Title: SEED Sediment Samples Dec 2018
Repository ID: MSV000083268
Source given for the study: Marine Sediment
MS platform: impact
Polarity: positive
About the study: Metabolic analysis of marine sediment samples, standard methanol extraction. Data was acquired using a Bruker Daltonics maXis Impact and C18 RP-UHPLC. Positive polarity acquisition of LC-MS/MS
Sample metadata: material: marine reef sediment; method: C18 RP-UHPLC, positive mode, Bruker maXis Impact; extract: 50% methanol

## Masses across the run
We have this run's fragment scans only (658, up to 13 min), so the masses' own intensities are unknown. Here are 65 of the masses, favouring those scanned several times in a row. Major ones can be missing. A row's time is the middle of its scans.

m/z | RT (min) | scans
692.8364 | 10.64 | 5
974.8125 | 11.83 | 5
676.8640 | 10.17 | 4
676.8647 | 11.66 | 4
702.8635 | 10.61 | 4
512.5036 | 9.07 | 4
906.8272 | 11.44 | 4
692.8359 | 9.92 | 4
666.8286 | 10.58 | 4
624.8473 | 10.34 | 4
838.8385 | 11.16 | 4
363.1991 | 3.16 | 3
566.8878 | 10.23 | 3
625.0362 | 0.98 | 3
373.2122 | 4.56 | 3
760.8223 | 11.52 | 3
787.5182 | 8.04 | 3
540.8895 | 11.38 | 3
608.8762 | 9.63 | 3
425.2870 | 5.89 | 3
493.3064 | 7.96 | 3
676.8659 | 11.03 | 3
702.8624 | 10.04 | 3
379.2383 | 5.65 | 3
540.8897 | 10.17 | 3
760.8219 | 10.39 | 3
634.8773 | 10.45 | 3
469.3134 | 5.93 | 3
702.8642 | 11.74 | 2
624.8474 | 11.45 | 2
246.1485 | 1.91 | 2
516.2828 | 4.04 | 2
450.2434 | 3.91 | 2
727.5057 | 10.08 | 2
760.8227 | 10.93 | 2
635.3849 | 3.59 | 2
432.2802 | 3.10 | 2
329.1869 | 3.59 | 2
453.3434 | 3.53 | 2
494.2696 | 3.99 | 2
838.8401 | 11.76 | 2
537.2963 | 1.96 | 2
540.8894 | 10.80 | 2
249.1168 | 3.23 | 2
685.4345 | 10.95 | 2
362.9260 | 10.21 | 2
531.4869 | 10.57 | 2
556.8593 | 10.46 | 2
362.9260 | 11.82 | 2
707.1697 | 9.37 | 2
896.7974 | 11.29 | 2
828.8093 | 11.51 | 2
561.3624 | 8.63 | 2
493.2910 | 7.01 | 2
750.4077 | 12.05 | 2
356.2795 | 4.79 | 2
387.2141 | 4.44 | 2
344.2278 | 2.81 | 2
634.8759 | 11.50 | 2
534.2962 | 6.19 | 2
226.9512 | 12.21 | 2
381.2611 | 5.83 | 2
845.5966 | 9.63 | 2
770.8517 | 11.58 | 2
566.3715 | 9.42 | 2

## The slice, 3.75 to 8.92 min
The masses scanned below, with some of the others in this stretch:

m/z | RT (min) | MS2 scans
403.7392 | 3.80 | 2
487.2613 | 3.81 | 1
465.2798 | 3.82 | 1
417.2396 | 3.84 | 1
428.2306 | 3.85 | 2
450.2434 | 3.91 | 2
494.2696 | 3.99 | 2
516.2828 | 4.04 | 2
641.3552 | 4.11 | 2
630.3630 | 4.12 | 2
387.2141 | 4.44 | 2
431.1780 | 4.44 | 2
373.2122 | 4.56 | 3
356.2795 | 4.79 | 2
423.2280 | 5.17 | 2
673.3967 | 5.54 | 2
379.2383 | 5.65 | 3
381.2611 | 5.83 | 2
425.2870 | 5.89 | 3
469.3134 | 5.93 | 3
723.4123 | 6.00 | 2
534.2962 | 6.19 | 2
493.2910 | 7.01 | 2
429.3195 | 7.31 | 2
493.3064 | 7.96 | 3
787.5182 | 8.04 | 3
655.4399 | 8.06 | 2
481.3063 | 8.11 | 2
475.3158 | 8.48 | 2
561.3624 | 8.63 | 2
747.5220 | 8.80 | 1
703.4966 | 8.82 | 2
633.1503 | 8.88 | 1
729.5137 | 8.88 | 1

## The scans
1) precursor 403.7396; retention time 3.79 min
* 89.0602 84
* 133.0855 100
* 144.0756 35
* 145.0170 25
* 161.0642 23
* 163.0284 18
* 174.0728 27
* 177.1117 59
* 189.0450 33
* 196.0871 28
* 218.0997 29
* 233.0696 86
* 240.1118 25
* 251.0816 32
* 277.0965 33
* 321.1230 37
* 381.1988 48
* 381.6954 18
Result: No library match. No formula scored well. Fragments with one fitting formula: 133.0855 C6H13O3+, 89.0602 C4H9O2+.

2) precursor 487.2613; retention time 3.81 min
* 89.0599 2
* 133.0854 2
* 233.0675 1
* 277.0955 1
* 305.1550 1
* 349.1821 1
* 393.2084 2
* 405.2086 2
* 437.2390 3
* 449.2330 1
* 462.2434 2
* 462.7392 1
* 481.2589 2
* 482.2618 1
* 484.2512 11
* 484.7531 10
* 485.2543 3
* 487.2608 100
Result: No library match. No formula scored well. Fragments with one fitting formula: 133.0854 C6H13O3+, 89.0599 C4H9O2+.

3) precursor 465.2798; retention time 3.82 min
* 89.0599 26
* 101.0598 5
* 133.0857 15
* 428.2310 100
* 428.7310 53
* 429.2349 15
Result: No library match. No formula scored well. Fragments with one fitting formula: 133.0857 C6H13O3+, 89.0599 C4H9O2+.

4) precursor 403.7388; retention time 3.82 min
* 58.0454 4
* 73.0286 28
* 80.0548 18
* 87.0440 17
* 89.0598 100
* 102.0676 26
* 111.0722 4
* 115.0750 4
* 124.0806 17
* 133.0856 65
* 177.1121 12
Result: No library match. No formula scored well. Fragments with one fitting formula: 133.0856 C6H13O3+, 89.0598 C4H9O2+, 87.0440 C4H7O2+, 73.0286 C3H5O2+.

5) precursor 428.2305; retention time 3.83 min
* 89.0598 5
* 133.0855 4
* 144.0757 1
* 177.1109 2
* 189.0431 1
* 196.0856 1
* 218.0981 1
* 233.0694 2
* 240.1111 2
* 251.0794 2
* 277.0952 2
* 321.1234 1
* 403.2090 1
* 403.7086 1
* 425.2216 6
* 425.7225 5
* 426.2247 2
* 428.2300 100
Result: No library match. No formula scored well. Fragments with one fitting formula: 133.0855 C6H13O3+, 89.0598 C4H9O2+.

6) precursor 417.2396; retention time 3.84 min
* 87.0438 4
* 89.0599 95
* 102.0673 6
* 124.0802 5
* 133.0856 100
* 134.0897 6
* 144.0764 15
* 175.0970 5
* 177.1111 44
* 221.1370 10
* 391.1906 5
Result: Likely magnesium adduct ion: MgC13H37N4O9+. (p = 0.59)

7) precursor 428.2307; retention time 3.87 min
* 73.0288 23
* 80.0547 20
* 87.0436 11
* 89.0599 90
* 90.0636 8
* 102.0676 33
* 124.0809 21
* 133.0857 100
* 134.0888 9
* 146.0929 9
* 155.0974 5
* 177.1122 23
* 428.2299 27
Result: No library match. No formula scored well. Fragments with one fitting formula: 133.0857 C6H13O3+, 89.0599 C4H9O2+, 87.0436 C4H7O2+, 73.0288 C3H5O2+.

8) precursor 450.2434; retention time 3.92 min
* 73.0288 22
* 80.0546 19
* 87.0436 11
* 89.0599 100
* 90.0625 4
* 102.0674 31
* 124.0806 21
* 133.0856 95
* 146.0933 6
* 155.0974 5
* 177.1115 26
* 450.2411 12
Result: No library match. No formula scored well. Fragments with one fitting formula: 133.0856 C6H13O3+, 89.0599 C4H9O2+, 87.0436 C4H7O2+, 73.0288 C3H5O2+.

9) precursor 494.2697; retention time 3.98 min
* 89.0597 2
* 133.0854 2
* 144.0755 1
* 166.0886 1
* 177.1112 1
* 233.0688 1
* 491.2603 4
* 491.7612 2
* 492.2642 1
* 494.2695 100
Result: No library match. No formula scored well. Fragments with one fitting formula: 133.0854 C6H13O3+, 89.0597 C4H9O2+.

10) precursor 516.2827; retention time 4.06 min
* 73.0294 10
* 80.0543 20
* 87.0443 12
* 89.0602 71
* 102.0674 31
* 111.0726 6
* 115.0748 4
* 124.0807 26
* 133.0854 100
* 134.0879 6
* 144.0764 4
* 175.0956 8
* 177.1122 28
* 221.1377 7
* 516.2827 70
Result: [M+NH4]+ of C22H42O10S; a weak lead is CCCCCCCCCCCCOCCOCCOCCOC(=O)CC(C(=O)O)S(=O)(=O)O or something close to it. A better scan would help confirm this. (p = 0.60).
Peak assignments:
  87.0443 = C4H7O2+
  89.0602 = C4H9O2+
  115.0748 = C6H11O2+
  133.0854 = C6H13O3+
  175.0956 = C8H15O4+
  177.1122 = C8H17O4+
  221.1377 = C10H21O5+
  516.2827 = C22H46NO10S+ (precursor)

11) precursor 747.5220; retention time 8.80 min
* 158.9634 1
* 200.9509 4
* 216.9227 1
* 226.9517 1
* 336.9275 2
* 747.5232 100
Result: Tentative composition C38H76NaO12+. A better scan would help confirm this.

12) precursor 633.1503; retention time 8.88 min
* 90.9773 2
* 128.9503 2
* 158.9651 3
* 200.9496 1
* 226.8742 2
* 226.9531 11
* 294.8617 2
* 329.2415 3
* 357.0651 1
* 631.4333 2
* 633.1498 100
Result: Tentative composition C33H31Cl2N4O3S+. A better scan would help confirm this. (p = 0.54).
Peak assignments:
  128.9503 = C2H3Cl2O2+
  158.9651 = C4H2ClN3S+•
  200.9496 = C8H3Cl2O2+
  633.1498 = C33H31Cl2N4O3S+ (precursor)
Ranked candidates for C33H30Cl2N4O3S [M+H]+:
  Cc1cc(C)c(C2C(C#N)=C(N)N(c3ccc(Cl)c([N+](=O)[O-])c3)C3=C2C(=O)CC(C)(C)C3)cc1CSc1ccc(Cl)cc1 0.06
  Cc1cc(CSc2ccc(Cl)cc2)c(C)c(C2C(C#N)=C(N)N(c3cc([N+](=O)[O-])ccc3Cl)C3=C2C(=O)CC(C)(C)C3)c1 0.03
  Cc1cc(C)c(C2C(C#N)=C(N)N(c3cc([N+](=O)[O-])ccc3Cl)C3=C2C(=O)CC(C)(C)C3)cc1CSc1ccc(Cl)cc1 0.03
  none of these 0.88

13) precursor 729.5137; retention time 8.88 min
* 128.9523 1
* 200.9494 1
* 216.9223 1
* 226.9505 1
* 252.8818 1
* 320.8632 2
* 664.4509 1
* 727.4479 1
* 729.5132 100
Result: Tentative composition C38H74NaO11+. Another ion of the same compound would help confirm this.

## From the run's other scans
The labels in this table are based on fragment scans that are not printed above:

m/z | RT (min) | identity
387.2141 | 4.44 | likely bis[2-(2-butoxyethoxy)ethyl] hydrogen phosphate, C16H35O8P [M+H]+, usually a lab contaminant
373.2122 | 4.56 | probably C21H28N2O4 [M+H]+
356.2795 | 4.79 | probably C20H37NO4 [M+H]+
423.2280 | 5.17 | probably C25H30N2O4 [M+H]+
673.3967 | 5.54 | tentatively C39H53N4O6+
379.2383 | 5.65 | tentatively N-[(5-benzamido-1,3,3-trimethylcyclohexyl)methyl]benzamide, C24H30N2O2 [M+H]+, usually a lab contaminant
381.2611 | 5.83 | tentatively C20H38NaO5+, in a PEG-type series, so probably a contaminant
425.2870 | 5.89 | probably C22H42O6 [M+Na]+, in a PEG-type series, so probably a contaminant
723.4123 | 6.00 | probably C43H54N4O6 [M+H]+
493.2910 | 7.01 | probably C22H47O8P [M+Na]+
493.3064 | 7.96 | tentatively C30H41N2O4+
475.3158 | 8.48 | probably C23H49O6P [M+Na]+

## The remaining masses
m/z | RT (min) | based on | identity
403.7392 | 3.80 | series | likely a PEG-type polymer or detergent, one of a series with steps of C2H4O
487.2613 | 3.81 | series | likely a PEG-type polymer or detergent, one of a series with steps of C2H4O
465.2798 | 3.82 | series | likely a PEG-type polymer or detergent, one of a series with steps of C2H4O
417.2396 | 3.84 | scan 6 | probably a magnesium adduct ion, in a PEG-type series, so probably a contaminant
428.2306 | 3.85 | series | likely a PEG-type polymer or detergent, one of a series with steps of C2H4O
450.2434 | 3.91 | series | likely a PEG-type polymer or detergent, one of a series with steps of C2H4O
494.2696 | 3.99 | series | likely a PEG-type polymer or detergent, one of a series with steps of C2H4O
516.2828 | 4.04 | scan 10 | tentatively CCCCCCCCCCCCOCCOCCOCCOC(=O)CC(C(=O)O)S(=O)(=O)O or an isomer, C22H42O10S [M+NH4]+, usually a lab contaminant
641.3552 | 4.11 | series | likely a PEG-type polymer or detergent, one of a series with steps of C2H4O
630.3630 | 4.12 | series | likely a PEG-type polymer or detergent, one of a series with steps of C2H4O
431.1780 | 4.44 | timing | probably [M+2Na-H]+ of the molecule that gives 387.2141 (C16H35O8P), usually a lab contaminant
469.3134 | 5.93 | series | likely a PEG-type polymer or detergent, one of a series with steps of C2H4O
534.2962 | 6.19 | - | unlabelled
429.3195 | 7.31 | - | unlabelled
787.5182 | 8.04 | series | likely a PEG-type polymer or detergent, one of a series with steps of C2H4O
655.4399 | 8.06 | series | likely a PEG-type polymer or detergent, one of a series with steps of C2H4O
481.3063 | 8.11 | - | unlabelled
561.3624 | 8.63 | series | likely a PEG-type polymer or detergent, one of a series with steps of C2H4O
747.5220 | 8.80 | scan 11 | tentatively C38H76NaO12+
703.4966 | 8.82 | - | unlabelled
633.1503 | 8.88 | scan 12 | tentatively C33H31Cl2N4O3S+
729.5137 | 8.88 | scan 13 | tentatively C38H74NaO11+

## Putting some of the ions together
- At 4.44 min, 2 masses probably come from one molecule, likely bis[2-(2-butoxyethoxy)ethyl] hydrogen phosphate (C16H35O8P), usually a lab contaminant: 387.2141 [M+H]+ and 431.1780 [M+2Na-H]+.